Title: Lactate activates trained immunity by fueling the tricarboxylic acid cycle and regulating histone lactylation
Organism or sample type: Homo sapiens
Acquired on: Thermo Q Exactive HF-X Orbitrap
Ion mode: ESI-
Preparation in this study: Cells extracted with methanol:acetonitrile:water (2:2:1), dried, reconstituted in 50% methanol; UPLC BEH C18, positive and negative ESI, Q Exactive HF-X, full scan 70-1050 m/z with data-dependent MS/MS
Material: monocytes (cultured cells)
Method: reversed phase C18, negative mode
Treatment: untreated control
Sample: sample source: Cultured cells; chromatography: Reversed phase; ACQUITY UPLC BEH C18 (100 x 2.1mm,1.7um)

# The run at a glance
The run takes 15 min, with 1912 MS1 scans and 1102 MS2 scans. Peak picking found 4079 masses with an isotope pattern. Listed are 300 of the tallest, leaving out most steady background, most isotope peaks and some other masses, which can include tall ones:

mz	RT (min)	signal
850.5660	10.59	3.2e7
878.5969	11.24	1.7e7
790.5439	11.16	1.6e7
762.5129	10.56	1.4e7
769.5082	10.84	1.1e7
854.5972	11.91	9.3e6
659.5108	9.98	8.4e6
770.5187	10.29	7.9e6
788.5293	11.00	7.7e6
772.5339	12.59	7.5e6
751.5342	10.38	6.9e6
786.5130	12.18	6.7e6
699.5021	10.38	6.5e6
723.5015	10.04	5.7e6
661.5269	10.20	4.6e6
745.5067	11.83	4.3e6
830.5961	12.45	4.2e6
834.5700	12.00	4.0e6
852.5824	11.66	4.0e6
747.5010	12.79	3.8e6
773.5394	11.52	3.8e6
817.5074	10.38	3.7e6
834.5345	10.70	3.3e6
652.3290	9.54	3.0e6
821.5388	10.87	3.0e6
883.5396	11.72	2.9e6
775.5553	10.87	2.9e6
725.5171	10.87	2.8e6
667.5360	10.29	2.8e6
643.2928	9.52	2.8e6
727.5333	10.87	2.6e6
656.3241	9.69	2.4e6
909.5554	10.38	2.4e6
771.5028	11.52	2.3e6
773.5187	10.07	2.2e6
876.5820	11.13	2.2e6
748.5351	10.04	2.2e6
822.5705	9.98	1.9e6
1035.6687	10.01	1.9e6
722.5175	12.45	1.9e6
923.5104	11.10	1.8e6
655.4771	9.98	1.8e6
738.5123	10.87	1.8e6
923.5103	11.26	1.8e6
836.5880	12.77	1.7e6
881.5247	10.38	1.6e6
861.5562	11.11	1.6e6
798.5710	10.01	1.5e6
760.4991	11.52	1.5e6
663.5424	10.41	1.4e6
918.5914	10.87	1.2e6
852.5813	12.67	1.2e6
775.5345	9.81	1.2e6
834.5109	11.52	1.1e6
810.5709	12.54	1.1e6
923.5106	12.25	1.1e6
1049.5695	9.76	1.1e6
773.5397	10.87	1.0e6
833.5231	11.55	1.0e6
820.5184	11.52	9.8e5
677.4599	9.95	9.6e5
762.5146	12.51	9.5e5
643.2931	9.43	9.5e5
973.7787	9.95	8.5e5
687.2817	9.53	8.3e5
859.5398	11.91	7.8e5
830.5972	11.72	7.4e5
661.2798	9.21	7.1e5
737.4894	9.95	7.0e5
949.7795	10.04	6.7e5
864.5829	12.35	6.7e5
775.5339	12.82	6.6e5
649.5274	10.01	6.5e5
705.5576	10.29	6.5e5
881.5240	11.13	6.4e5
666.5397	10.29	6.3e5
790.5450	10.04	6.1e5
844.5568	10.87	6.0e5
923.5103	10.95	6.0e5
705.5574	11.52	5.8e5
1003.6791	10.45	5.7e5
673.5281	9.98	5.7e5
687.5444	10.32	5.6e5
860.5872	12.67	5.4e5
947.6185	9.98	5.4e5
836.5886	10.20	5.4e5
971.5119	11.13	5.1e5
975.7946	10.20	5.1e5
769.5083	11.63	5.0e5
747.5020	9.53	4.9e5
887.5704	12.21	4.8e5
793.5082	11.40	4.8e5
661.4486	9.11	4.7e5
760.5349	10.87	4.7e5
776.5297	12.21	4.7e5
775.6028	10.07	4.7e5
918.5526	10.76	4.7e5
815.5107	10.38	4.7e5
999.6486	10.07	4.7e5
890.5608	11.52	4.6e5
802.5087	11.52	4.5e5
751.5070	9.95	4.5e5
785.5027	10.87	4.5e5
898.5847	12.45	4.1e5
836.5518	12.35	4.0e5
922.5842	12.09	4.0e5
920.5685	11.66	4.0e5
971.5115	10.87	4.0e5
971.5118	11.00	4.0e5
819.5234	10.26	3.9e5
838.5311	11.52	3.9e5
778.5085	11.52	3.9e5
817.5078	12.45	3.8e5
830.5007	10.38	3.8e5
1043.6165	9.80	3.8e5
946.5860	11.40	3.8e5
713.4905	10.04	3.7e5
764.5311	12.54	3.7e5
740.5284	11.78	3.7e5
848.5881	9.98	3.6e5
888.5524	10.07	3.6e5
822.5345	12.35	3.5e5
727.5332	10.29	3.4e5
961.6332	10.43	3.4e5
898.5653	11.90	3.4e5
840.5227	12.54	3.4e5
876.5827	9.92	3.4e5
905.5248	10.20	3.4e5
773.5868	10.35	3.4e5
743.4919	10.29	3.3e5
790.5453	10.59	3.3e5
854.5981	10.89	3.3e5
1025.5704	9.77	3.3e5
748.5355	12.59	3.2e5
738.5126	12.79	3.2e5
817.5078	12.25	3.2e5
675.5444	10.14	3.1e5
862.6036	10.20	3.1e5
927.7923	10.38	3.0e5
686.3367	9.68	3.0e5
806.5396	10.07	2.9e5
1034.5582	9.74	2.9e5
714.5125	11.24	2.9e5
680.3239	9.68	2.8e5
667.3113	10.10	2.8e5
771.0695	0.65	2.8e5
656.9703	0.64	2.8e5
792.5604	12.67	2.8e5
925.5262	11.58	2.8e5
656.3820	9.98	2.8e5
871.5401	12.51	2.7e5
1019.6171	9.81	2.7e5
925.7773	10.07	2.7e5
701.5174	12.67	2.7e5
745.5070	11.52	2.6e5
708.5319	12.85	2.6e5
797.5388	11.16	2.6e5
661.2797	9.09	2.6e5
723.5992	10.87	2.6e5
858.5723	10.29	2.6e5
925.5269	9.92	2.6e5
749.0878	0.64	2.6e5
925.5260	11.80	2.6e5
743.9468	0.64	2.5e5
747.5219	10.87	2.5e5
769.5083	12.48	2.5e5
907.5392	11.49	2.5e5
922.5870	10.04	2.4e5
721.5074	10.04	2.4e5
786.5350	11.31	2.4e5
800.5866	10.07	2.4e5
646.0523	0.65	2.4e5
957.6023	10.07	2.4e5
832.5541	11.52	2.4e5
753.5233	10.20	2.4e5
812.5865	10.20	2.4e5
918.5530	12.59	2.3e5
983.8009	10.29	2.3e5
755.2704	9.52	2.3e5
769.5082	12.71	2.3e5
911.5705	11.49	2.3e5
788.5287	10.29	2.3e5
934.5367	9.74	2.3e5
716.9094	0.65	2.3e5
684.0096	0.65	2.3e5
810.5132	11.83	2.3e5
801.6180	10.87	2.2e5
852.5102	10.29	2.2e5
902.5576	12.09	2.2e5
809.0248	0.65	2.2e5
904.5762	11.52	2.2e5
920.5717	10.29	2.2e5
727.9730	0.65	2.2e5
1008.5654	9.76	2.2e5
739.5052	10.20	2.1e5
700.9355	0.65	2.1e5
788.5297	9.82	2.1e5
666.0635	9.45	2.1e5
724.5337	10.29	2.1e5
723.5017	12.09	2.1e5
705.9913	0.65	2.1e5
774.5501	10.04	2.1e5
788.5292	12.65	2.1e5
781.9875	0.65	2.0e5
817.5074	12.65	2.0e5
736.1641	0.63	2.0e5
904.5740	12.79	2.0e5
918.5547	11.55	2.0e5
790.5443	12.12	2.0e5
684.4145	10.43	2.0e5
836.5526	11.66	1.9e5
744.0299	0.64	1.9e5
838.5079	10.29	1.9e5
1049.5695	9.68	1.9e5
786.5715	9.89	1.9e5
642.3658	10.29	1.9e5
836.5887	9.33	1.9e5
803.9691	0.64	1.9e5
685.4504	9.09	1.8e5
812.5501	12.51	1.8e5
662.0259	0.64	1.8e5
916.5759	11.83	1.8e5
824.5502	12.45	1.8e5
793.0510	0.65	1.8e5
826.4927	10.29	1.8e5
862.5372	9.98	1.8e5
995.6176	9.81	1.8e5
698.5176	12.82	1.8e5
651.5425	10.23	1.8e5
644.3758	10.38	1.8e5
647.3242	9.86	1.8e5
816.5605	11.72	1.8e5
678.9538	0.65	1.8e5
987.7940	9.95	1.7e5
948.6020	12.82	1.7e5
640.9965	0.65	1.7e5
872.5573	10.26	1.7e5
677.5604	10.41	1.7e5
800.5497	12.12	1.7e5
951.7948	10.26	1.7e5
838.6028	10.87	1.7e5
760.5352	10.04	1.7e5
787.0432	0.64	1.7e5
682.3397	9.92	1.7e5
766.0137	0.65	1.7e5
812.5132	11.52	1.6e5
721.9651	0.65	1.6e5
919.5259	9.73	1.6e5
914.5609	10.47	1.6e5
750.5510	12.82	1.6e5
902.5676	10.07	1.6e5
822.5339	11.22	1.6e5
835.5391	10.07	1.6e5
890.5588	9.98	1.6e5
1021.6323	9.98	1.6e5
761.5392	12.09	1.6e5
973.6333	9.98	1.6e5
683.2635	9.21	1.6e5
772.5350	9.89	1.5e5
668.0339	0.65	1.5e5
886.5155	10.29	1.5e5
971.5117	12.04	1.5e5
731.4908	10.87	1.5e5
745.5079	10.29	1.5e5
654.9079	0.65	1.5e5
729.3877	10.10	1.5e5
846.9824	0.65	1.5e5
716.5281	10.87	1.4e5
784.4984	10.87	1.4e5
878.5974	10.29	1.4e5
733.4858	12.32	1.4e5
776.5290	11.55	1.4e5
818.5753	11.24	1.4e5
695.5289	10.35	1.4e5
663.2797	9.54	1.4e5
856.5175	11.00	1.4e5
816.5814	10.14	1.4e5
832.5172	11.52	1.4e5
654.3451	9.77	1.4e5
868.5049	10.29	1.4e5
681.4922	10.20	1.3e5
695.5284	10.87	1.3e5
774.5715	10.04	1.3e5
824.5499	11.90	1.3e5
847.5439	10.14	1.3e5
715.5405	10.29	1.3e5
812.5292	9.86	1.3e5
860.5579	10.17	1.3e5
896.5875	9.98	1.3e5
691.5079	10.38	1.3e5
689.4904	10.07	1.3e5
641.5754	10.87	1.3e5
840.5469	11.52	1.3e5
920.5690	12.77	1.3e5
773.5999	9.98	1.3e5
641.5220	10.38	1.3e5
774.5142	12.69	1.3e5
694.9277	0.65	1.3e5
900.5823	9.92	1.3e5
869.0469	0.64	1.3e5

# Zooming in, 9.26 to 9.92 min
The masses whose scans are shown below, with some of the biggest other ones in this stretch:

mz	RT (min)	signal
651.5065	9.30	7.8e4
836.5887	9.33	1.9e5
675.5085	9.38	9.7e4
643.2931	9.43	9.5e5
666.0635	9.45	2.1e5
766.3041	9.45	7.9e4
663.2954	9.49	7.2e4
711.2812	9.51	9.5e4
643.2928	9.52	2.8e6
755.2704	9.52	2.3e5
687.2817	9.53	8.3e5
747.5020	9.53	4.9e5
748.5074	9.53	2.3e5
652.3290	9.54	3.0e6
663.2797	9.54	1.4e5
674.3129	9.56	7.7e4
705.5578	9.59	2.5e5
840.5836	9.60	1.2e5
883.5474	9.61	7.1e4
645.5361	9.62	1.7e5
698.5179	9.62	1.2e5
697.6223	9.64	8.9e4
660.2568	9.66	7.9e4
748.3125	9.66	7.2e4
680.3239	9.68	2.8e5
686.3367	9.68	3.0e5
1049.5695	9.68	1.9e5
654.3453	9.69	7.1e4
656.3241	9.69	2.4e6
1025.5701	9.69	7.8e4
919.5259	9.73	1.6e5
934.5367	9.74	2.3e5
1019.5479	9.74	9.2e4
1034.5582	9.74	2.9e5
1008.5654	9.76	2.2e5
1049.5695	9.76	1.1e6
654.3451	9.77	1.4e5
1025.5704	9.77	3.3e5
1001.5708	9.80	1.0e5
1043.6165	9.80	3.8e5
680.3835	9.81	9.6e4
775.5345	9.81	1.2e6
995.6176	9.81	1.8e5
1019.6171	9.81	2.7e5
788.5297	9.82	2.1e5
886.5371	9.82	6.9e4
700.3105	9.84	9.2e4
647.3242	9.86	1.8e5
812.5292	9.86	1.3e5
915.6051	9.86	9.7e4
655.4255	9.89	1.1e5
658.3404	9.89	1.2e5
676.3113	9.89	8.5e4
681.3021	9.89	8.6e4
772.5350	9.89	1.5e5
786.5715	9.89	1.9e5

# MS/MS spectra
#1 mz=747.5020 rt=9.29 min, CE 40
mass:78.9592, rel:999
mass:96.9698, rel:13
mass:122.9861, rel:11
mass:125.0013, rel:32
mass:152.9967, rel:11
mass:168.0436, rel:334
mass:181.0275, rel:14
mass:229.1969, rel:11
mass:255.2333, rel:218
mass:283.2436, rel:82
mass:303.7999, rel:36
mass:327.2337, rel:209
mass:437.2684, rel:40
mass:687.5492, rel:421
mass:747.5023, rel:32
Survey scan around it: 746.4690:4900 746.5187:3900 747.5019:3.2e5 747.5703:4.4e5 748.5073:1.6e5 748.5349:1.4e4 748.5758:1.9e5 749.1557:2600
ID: Ion C43H72O8P-, likely [M-H]- of C43H73O8P; structure open. Confidence 0.91. Class: Glycerophospholipids.
Peak assignments: 78.9592 O3P-; 168.0436 C8H8O4-•; 255.2333 C16H31O2-; 283.2436 C21H31-; 327.2337 C22H31O2-; 747.5023 C43H72O8P- precursor
Ranked candidates for C43H73O8P [M-H]-: CCC=CCC=CCC=CCC=CCC=CCC=CCCC(=O)OC(COC(=O)CCCCCCCCCCCCCCC)COP(=O)(O)OCC, p=22%; CCC=CCC=CCC=CCC=CCC=CCCCC(=O)OC(COC(=O)CCCCCCCC=CCCCCCCCC)COP(=O)(O)OCC, p=7%; CCC=CCC=CCC=CCC=CCC=CCC=CCCC(=O)OC(COC(=O)CCCCCCCCCCCCCCCC)COP(=O)(O)OC, p=6%; CCC=CCC=CCC=CCC=CCC=CCC=CCCC(=O)OCC(COP(=O)(O)OCC)OC(=O)CCCCCCCCCCCCCCC (in silico), p=3%; something else, p=62%

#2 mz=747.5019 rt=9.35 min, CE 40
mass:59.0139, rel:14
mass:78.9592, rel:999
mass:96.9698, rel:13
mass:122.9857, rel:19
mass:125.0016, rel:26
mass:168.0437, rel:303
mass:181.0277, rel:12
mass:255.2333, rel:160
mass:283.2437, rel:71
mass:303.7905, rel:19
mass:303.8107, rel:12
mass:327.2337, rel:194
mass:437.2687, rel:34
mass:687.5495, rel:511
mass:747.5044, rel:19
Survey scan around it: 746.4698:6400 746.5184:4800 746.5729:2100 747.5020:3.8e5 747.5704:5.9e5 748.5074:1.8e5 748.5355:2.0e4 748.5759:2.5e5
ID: Ion C43H72O8P-, likely [M-H]- of C43H73O8P; structure open. Confidence 0.91. Class: Glycerophospholipids.
Peak assignments: 78.9592 O3P-; 168.0437 C8H8O4-•; 255.2333 C16H31O2-; 283.2437 C21H31-; 327.2337 C22H31O2-; 747.5044 C43H72O8P- precursor
Ranked candidates for C43H73O8P [M-H]-: CCC=CCC=CCC=CCC=CCC=CCC=CCCC(=O)OC(COC(=O)CCCCCCCCCCCCCCC)COP(=O)(O)OCC, p=22%; CCC=CCC=CCC=CCC=CCC=CCCCC(=O)OC(COC(=O)CCCCCCCC=CCCCCCCCC)COP(=O)(O)OCC, p=7%; CCC=CCC=CCC=CCC=CCC=CCC=CCCC(=O)OC(COC(=O)CCCCCCCCCCCCCCCC)COP(=O)(O)OC, p=6%; CCC=CCC=CCC=CCC=CCC=CCC=CCCC(=O)OCC(COP(=O)(O)OCC)OC(=O)CCCCCCCCCCCCCCC (in silico), p=3%; something else, p=62%

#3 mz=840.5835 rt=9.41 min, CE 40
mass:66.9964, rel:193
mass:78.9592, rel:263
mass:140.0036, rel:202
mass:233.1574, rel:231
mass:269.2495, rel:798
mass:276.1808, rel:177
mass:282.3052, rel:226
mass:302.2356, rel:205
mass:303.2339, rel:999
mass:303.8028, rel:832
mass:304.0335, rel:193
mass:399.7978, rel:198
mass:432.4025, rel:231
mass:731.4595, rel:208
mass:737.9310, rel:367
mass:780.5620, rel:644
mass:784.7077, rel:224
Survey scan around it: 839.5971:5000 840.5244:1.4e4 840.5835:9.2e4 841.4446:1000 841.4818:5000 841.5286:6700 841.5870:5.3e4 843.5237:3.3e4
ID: [M+HCOO]- of PC 17:0_20:4, C45H82NO8P (rule-based lipid annotation). Double-bond positions are not determined.
Peak assignments: 78.9592 O3P-; 269.2495 C17H33O2-; 276.1808 C13H26NO5-; 302.2356 C16H32NO4-; 303.2339 C20H31O2-

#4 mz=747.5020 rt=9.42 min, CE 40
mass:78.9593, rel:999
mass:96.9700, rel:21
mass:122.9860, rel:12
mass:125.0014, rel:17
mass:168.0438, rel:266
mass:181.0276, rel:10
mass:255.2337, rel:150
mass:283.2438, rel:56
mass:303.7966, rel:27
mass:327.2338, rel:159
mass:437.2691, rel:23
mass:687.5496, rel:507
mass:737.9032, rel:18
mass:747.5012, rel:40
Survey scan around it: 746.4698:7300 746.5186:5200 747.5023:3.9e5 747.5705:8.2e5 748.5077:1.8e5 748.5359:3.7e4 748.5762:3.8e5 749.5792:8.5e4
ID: Ion C43H72O8P-, likely [M-H]- of C43H73O8P; structure open. Confidence 0.91. Class: Glycerophospholipids.
Peak assignments: 78.9593 O3P-; 168.0438 C8H8O4-•; 255.2337 C16H31O2-; 283.2438 C21H31-; 327.2338 C22H31O2-; 747.5012 C43H72O8P- precursor
Ranked candidates for C43H73O8P [M-H]-: CCC=CCC=CCC=CCC=CCC=CCC=CCCC(=O)OC(COC(=O)CCCCCCCCCCCCCCC)COP(=O)(O)OCC, p=22%; CCC=CCC=CCC=CCC=CCC=CCCCC(=O)OC(COC(=O)CCCCCCCC=CCCCCCCCC)COP(=O)(O)OCC, p=7%; CCC=CCC=CCC=CCC=CCC=CCC=CCCC(=O)OC(COC(=O)CCCCCCCCCCCCCCCC)COP(=O)(O)OC, p=6%; CCC=CCC=CCC=CCC=CCC=CCC=CCCC(=O)OCC(COP(=O)(O)OCC)OC(=O)CCCCCCCCCCCCCCC (in silico), p=3%; something else, p=62%

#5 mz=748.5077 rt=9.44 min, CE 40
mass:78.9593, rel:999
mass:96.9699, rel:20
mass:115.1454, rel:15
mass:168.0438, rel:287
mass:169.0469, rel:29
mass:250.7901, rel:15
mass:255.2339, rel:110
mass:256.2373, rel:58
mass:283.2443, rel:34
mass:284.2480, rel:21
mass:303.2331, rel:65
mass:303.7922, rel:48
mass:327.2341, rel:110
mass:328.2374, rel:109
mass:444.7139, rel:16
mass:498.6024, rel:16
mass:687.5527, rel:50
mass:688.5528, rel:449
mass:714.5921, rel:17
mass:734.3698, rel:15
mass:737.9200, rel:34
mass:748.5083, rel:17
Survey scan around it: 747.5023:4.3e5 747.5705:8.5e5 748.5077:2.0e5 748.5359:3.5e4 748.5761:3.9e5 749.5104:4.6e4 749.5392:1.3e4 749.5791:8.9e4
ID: Ion C43H72O8P-, likely [M-H]- of C43H73O8P; structure open. Confidence 0.82. Class: Glycerophospholipids. The selected precursor is its M+1 isotope peak. The spectrum may be mixed.

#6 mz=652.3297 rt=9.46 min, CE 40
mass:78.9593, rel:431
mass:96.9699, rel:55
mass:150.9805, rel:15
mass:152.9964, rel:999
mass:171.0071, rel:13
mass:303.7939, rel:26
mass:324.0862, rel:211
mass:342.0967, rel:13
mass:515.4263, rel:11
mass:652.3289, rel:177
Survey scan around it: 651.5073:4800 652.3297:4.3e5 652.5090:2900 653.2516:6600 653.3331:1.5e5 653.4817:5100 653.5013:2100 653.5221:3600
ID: Ion C33H51NO10P-, likely [M-H]- of C33H52NO10P; structure open. Confidence 0.99. Class: Glycerophospholipids.
Peak assignments: 78.9593 O3P-; 96.9699 H2O4P-; 152.9964 C3H6O5P-; 324.0862 C11H19NO8P-; 652.3289 C33H51NO10P- precursor
Ranked candidates for C33H52NO10P [M-H]-: CCC=CCC=CCC=CCC=CCC=CCC=CCCC(=O)OCC(O)COP(=O)(O)OCC(NC(=O)CCCC)C(=O)O, p=26%; CCC=CCC=CCC=CCC=CCC=CCC=CCCC(=O)NC(COP(=O)(O)OCC(O)COC(=O)CCCC)C(=O)O, p=4%; something else, p=70%

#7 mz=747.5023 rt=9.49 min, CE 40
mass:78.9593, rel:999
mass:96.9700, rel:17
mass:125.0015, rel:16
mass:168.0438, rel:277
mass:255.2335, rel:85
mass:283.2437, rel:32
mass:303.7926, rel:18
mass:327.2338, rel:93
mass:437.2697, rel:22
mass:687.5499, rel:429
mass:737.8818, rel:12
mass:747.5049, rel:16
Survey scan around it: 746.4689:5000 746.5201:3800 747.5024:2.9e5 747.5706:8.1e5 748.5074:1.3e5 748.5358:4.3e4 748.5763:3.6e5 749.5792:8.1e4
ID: Ion C43H72O8P-, likely [M-H]- of C43H73O8P; structure open. Confidence 0.91. Class: Glycerophospholipids.
Peak assignments: 78.9593 O3P-; 168.0438 C8H8O4-•; 255.2335 C16H31O2-; 327.2338 C22H31O2-; 747.5049 C43H72O8P- precursor
Ranked candidates for C43H73O8P [M-H]-: CCC=CCC=CCC=CCC=CCC=CCC=CCCC(=O)OC(COC(=O)CCCCCCCCCCCCCCC)COP(=O)(O)OCC, p=22%; CCC=CCC=CCC=CCC=CCC=CCCCC(=O)OC(COC(=O)CCCCCCCC=CCCCCCCCC)COP(=O)(O)OCC, p=7%; CCC=CCC=CCC=CCC=CCC=CCC=CCCC(=O)OC(COC(=O)CCCCCCCCCCCCCCCC)COP(=O)(O)OC, p=6%; CCC=CCC=CCC=CCC=CCC=CCC=CCCC(=O)OCC(COP(=O)(O)OCC)OC(=O)CCCCCCCCCCCCCCC (in silico), p=3%; something else, p=62%

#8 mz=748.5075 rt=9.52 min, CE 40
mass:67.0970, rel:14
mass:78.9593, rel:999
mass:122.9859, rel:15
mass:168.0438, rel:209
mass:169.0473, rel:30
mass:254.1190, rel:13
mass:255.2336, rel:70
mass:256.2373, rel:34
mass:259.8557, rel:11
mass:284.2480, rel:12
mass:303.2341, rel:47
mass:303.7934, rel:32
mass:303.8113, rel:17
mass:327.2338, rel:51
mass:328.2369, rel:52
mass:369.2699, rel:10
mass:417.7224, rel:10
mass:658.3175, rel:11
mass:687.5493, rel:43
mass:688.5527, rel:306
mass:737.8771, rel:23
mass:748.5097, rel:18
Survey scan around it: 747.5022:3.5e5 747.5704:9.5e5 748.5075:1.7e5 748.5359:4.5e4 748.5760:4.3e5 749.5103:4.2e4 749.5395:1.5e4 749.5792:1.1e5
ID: Ion C43H72O8P-, likely [M-H]- of C43H73O8P; structure open. Confidence 0.83. Class: Glycerophospholipids. The selected precursor is its M+1 isotope peak. The spectrum may be mixed.

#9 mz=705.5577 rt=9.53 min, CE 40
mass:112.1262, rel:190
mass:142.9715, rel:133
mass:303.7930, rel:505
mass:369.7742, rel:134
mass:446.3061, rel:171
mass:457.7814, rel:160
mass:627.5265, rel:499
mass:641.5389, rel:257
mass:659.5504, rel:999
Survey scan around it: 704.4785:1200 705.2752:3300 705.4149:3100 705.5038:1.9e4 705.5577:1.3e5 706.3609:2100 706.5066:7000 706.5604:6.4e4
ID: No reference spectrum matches. No confident formula. Losses from the precursor: CH2O2 to 659.5504, CH2O2 + H2O to 641.5389.

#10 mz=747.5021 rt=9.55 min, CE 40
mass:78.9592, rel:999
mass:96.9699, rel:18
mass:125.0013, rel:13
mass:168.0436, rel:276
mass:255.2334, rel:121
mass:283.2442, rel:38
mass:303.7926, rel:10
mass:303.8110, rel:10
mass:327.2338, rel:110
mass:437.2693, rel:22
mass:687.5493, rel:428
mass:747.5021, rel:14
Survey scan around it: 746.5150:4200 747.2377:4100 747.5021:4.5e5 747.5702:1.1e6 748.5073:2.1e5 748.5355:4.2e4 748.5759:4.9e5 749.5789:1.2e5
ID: Ion C43H72O8P-, likely [M-H]- of C43H73O8P; structure open. Confidence 0.91. Class: Glycerophospholipids.
Peak assignments: 78.9592 O3P-; 168.0436 C8H8O4-•; 255.2334 C16H31O2-; 327.2338 C22H31O2-; 747.5021 C43H72O8P- precursor
Ranked candidates for C43H73O8P [M-H]-: CCC=CCC=CCC=CCC=CCC=CCC=CCCC(=O)OC(COC(=O)CCCCCCCCCCCCCCC)COP(=O)(O)OCC, p=22%; CCC=CCC=CCC=CCC=CCC=CCCCC(=O)OC(COC(=O)CCCCCCCC=CCCCCCCCC)COP(=O)(O)OCC, p=7%; CCC=CCC=CCC=CCC=CCC=CCC=CCCC(=O)OC(COC(=O)CCCCCCCCCCCCCCCC)COP(=O)(O)OC, p=6%; CCC=CCC=CCC=CCC=CCC=CCC=CCCC(=O)OCC(COP(=O)(O)OCC)OC(=O)CCCCCCCCCCCCCCC (in silico), p=3%; something else, p=62%

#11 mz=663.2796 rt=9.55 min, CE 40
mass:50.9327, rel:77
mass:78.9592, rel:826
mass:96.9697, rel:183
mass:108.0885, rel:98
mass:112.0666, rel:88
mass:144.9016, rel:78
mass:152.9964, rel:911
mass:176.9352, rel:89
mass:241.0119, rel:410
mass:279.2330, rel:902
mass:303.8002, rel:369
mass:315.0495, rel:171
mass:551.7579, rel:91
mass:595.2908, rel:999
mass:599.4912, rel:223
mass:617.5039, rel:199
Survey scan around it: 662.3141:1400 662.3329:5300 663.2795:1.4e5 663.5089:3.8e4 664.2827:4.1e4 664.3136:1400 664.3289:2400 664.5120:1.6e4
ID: Ion formula probably C28H49NaO14P-. Another ion of the same compound would help confirm this. Confidence 0.52.
Peak assignments: 78.9592 O3P-; 96.9697 H2O4P-; 279.2330 C18H31O2-; 595.2908 C27H48O12P-

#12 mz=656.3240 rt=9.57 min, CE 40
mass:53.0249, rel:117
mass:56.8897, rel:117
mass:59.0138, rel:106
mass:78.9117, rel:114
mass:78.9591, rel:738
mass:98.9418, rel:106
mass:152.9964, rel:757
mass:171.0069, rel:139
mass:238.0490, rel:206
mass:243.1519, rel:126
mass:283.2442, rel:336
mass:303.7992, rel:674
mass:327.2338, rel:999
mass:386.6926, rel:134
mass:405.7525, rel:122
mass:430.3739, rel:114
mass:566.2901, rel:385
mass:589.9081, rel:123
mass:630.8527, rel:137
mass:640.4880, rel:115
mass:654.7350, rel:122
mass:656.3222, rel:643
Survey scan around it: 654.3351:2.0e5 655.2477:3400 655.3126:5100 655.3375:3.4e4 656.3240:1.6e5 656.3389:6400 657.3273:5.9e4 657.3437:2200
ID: Ion formula probably C32H51NO11P-. This scan alone may not settle the call. Confidence 0.76.
Peak assignments: 59.0138 C2H3O2-; 78.9591 O3P-; 152.9964 C3H6O5P-; 171.0069 C3H8O6P-; 238.0490 C7H13NO6P-; 283.2442 C21H31-; 327.2338 C22H31O2-; 566.2901 C29H45NO8P-; 656.3222 C32H51NO11P- precursor

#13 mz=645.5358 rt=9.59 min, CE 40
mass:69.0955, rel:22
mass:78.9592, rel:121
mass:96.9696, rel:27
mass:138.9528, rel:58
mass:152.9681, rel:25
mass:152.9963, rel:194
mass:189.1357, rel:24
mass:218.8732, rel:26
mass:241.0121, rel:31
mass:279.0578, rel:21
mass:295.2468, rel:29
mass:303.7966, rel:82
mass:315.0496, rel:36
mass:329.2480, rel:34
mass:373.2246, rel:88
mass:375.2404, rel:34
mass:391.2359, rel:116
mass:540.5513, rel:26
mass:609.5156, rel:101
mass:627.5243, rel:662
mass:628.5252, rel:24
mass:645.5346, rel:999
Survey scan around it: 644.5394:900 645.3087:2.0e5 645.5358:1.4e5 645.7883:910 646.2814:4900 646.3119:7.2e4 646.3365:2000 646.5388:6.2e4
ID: Reads as inorganic or metal-containing ion. Confidence 0.80. The spectrum may be mixed.

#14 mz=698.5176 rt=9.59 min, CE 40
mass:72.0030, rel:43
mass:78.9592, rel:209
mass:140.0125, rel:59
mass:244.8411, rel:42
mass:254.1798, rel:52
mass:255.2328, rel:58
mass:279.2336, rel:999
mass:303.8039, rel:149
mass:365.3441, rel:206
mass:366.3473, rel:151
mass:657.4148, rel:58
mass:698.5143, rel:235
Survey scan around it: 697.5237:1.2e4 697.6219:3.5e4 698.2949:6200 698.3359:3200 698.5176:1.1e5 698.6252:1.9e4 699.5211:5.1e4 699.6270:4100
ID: Ion C39H73NO7P-, likely [M-H]- of C39H74NO7P; structure open. Confidence 0.73. Class: Glycerophospholipids.
Peak assignments: 78.9592 O3P-; 140.0125 C2H7NO4P-; 255.2328 C16H31O2-; 279.2336 C18H31O2-; 365.3441 C24H45O2-; 698.5143 C39H73NO7P- precursor

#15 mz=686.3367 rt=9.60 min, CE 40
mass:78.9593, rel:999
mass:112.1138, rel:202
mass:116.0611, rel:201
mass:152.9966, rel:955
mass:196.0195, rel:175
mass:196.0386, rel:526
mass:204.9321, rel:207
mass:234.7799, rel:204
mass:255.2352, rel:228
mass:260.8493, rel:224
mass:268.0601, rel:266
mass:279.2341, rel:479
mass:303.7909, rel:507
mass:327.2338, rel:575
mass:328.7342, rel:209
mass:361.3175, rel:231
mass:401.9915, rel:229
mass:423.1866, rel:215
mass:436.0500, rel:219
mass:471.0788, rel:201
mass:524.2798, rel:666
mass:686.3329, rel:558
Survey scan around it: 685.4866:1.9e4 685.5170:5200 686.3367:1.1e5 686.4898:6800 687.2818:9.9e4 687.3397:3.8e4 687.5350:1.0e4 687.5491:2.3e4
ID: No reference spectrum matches. No confident formula. Losses from the precursor: C6H10O5 to 524.2798.

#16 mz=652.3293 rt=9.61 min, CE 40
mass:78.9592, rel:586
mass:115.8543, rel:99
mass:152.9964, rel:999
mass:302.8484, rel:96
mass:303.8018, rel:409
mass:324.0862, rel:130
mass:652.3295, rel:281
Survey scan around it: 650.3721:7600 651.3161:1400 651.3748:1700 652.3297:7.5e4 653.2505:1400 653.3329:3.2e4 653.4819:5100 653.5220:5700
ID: Ion C33H51NO10P-, likely [M-H]- of C33H52NO10P; structure open. Confidence 0.96. Class: Glycerophospholipids.
Peak assignments: 78.9592 O3P-; 152.9964 C3H6O5P-; 324.0862 C11H19NO8P-; 652.3295 C33H51NO10P- precursor
Ranked candidates for C33H52NO10P [M-H]-: CCC=CCC=CCC=CCC=CCC=CCC=CCCC(=O)OCC(O)COP(=O)(O)OCC(NC(=O)CCCC)C(=O)O, p=26%; CCC=CCC=CCC=CCC=CCC=CCC=CCCC(=O)NC(COP(=O)(O)OCC(O)COC(=O)CCCC)C(=O)O, p=4%; something else, p=70%

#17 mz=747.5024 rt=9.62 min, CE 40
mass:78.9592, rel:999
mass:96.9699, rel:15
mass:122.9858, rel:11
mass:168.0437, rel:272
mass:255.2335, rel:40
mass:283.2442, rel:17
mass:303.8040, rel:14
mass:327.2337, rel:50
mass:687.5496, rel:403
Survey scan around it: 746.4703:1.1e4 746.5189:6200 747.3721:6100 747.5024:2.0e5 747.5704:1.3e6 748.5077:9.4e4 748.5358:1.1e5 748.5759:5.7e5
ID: Ion C43H72O8P-, likely [M-H]- of C43H73O8P; structure open. Confidence 0.90. Class: Glycerophospholipids. The spectrum may be mixed.
Peak assignments: 78.9592 O3P-; 168.0437 C8H8O4-•; 327.2337 C22H31O2-
Ranked candidates for C43H73O8P [M-H]-: CCC=CCC=CCC=CCC=CCC=CCC=CCCC(=O)OC(COC(=O)CCCCCCCCCCCCCCC)COP(=O)(O)OCC, p=22%; CCC=CCC=CCC=CCC=CCC=CCCCC(=O)OC(COC(=O)CCCCCCCC=CCCCCCCCC)COP(=O)(O)OCC, p=7%; CCC=CCC=CCC=CCC=CCC=CCC=CCCC(=O)OC(COC(=O)CCCCCCCCCCCCCCCC)COP(=O)(O)OC, p=6%; CCC=CCC=CCC=CCC=CCC=CCC=CCCC(=O)OCC(COP(=O)(O)OCC)OC(=O)CCCCCCCCCCCCCCC (in silico), p=3%; something else, p=62%

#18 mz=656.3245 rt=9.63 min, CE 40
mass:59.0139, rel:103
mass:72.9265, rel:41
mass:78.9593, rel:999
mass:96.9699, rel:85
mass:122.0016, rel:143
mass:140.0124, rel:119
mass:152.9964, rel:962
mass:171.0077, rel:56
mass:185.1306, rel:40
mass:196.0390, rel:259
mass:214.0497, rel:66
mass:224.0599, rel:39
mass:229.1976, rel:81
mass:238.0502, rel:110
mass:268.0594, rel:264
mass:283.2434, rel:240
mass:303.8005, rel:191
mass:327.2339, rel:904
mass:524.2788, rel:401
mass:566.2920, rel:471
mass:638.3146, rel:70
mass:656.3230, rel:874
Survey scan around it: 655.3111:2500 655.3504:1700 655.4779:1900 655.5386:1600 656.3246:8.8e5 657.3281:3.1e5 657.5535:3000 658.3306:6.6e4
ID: Ion formula probably C32H51NO11P-. Confidence 0.77.
Peak assignments: 59.0139 C2H3O2-; 78.9593 O3P-; 96.9699 H2O4P-; 122.0016 C2H5NO3P-; 140.0124 C2H7NO4P-; 152.9964 C3H6O5P-; 171.0077 C3H8O6P-; 196.0390 C5H11NO5P-; 214.0497 C5H13NO6P-; 229.1976 C17H25-; 238.0502 C7H13NO6P-; 268.0594 C8H15NO7P-; 283.2434 C21H31-; 327.2339 C22H31O2-; 524.2788 C27H43NO7P-; 566.2920 C29H45NO8P-; 656.3230 C32H51NO11P- precursor

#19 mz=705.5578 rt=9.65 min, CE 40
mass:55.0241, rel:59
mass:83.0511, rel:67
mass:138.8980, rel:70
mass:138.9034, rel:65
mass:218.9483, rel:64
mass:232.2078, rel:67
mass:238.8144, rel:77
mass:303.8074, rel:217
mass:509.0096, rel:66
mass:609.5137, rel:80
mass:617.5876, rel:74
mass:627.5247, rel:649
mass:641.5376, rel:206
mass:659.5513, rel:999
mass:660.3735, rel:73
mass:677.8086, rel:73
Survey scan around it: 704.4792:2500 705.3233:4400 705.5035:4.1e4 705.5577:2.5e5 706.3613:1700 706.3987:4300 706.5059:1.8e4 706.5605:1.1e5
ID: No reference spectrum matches. Tentative formulas, best first: C38H78N2O7P-, score 0.24. Losses from the precursor: CH2O2 to 659.5513, CH2O2 + H2O to 641.5376.

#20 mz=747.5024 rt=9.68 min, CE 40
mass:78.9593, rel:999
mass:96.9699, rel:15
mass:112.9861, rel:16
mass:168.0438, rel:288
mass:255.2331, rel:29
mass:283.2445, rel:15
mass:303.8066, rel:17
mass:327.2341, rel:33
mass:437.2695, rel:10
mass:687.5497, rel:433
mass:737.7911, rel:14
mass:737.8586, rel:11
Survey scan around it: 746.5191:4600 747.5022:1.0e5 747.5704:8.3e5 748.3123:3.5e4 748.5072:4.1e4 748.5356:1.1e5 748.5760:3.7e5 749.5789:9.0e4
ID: Ion C43H72O8P-, likely [M-H]- of C43H73O8P; structure open. Confidence 0.89. Class: Glycerophospholipids. The spectrum may be mixed.
Peak assignments: 78.9593 O3P-; 168.0438 C8H8O4-•
Ranked candidates for C43H73O8P [M-H]-: CCC=CCC=CCC=CCC=CCC=CCC=CCCC(=O)OC(COC(=O)CCCCCCCCCCCCCCC)COP(=O)(O)OCC, p=22%; CCC=CCC=CCC=CCC=CCC=CCCCC(=O)OC(COC(=O)CCCCCCCC=CCCCCCCCC)COP(=O)(O)OCC, p=7%; CCC=CCC=CCC=CCC=CCC=CCC=CCCC(=O)OC(COC(=O)CCCCCCCCCCCCCCCC)COP(=O)(O)OC, p=6%; CCC=CCC=CCC=CCC=CCC=CCC=CCCC(=O)OCC(COP(=O)(O)OCC)OC(=O)CCCCCCCCCCCCCCC (in silico), p=3%; something else, p=62%

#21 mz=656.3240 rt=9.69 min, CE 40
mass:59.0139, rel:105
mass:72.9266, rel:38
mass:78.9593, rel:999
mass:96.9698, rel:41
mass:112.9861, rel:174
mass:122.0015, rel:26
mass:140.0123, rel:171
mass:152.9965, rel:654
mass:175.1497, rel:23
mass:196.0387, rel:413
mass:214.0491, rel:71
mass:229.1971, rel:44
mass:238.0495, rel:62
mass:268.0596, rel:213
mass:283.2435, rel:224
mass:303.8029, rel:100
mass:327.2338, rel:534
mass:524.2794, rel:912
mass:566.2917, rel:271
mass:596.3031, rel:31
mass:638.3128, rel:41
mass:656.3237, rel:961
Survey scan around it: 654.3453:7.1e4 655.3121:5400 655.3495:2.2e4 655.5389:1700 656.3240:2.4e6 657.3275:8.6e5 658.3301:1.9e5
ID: Ion formula probably C32H51NO11P-. Confidence 0.77.
Peak assignments: 59.0139 C2H3O2-; 78.9593 O3P-; 96.9698 H2O4P-; 140.0123 C2H7NO4P-; 152.9965 C3H6O5P-; 196.0387 C5H11NO5P-; 214.0491 C5H13NO6P-; 229.1971 C17H25-; 238.0495 C7H13NO6P-; 268.0596 C8H15NO7P-; 283.2435 C21H31-; 327.2338 C22H31O2-; 524.2794 C27H43NO7P-; 566.2917 C29H45NO8P-; 638.3128 C32H49NO10P-; 656.3237 C32H51NO11P- precursor

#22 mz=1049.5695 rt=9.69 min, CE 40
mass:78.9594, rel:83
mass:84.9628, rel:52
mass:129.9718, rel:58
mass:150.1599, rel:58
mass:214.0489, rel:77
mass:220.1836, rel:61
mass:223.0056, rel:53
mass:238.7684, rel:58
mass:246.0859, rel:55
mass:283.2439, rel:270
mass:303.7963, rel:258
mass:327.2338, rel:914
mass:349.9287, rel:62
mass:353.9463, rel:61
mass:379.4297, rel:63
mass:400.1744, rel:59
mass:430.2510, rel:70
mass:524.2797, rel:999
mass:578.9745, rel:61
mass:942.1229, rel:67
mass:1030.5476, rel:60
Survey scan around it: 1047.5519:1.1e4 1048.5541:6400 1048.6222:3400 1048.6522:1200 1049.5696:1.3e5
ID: Ion formula probably C54H87N2O14P2-. Some main peaks are unassigned, so the spectrum may be mixed.

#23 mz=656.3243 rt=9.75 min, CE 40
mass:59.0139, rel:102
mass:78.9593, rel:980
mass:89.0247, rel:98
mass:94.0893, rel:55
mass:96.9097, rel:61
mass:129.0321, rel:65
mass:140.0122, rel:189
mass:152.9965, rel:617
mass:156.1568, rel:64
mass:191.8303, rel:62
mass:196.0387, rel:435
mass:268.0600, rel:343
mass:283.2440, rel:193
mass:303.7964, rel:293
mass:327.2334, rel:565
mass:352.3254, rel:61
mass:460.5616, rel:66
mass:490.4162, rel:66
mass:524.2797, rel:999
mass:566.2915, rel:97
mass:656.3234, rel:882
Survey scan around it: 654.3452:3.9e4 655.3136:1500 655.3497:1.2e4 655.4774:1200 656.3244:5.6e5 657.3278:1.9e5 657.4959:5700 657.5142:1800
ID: Ion formula probably C32H51NO11P-. Confidence 0.77.
Peak assignments: 59.0139 C2H3O2-; 78.9593 O3P-; 89.0247 C3H5O3-; 129.0321 C2H10O4P-; 140.0122 C2H7NO4P-; 152.9965 C3H6O5P-; 196.0387 C5H11NO5P-; 268.0600 C8H15NO7P-; 283.2440 C21H31-; 327.2334 C22H31O2-; 524.2797 C27H43NO7P-; 566.2915 C29H45NO8P-; 656.3234 C32H51NO11P- precursor

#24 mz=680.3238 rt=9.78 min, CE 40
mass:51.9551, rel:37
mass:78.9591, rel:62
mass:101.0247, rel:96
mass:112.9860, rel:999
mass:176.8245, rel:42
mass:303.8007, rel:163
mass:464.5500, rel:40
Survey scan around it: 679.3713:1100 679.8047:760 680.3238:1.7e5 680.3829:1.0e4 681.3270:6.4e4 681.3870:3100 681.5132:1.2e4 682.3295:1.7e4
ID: Ion formula probably C32H52NNaO11P-. Another ion of the same compound would help confirm this. Confidence 0.55.
Peak assignments: 78.9591 O3P-; 101.0247 C4H5O3-; 112.9860 C2H2NaO4-

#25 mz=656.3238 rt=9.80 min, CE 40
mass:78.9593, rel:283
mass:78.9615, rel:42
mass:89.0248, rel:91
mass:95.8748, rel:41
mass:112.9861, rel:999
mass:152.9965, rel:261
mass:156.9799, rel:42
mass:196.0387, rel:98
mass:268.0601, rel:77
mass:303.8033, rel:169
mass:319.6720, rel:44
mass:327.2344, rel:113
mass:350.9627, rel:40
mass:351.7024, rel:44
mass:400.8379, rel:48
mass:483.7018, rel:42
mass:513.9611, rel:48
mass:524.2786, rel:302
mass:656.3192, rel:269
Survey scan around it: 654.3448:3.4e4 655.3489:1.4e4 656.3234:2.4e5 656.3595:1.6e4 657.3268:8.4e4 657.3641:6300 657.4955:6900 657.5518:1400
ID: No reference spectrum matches. No confident formula. Losses from the precursor: C5H8O4 to 524.2786.

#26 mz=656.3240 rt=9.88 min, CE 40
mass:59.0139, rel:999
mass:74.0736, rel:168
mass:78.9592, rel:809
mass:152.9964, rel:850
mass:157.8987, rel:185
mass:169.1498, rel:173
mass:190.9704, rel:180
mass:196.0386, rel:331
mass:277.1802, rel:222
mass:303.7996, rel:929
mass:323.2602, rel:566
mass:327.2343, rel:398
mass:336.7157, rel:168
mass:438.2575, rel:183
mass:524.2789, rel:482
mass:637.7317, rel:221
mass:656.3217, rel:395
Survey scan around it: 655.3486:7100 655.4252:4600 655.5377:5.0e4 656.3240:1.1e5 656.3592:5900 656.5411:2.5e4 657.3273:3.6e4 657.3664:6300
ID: Ion formula probably C32H51NO11P-. This scan alone may not settle the call. Confidence 0.76.
Peak assignments: 59.0139 C2H3O2-; 78.9592 O3P-; 152.9964 C3H6O5P-; 190.9704 C4HNO8-•; 196.0386 C5H11NO5P-; 277.1802 C17H25O3-; 323.2602 C20H35O3-; 327.2343 C22H31O2-; 438.2575 C31H34O2-•; 524.2789 C27H43NO7P-; 656.3217 C32H51NO11P- precursor

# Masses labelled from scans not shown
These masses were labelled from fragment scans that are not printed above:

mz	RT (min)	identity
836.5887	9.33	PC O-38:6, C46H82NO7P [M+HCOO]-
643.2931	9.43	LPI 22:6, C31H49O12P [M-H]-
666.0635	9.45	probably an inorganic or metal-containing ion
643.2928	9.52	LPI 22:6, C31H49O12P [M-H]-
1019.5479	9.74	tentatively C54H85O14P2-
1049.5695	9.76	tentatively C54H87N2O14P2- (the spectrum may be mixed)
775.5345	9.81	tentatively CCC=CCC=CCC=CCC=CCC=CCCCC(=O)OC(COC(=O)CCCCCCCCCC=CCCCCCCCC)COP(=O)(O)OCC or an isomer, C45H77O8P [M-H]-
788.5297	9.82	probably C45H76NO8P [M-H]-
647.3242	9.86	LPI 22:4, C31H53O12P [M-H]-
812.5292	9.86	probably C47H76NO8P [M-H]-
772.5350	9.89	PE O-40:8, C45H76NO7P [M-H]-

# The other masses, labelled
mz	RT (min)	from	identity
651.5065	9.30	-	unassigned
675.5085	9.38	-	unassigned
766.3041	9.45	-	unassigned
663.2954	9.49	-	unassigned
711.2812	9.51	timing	probably [M-H+HCOONa]- of the molecule that gives 643.2928 (LPI 22:6)
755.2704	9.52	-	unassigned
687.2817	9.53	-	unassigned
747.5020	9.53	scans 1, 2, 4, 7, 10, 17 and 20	probably C43H73O8P [M-H]-
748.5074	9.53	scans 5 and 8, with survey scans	probably an isotope peak of 747.5020
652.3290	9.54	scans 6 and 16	probably C33H52NO10P [M-H]-
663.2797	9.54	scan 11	tentatively C28H49NaO14P-
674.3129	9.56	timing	probably [M+Na-2H]- of the molecule that gives 652.3290 (C33H52NO10P)
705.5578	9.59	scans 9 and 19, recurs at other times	unassigned (perhaps background, or a peak's tail)
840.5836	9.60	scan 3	PC 17:0_20:4, C45H82NO8P [M+HCOO]-
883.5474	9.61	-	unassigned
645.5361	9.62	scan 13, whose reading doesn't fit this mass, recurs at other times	unassigned (perhaps background, or a peak's tail)
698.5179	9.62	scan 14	probably C39H74NO7P [M-H]-
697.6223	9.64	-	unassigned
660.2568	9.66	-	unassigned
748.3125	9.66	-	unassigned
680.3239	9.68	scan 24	tentatively C32H52NNaO11P-
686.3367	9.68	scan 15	unassigned
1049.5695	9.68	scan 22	tentatively C54H87N2O14P2- (the spectrum may be mixed)
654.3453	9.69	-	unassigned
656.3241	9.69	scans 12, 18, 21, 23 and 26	tentatively C32H51NO11P-
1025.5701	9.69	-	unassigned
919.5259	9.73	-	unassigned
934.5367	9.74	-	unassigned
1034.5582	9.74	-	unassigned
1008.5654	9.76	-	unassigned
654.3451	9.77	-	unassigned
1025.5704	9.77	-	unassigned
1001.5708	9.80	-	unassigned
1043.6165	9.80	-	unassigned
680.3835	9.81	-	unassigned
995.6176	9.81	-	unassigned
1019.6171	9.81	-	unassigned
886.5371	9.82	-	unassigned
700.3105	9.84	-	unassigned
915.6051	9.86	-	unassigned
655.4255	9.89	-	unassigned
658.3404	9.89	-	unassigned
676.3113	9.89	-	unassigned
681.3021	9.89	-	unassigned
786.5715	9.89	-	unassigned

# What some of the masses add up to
- At 9.52 min, 2 masses probably come from one molecule, LPI 22:6 (C31H49O12P): 643.2928 [M-H]- and 711.2812 [M-H+HCOONa]-.
- At 9.54 min, 2 masses probably come from one molecule, C33H52NO10P: 652.3290 [M-H]- and 674.3129 [M+Na-2H]-.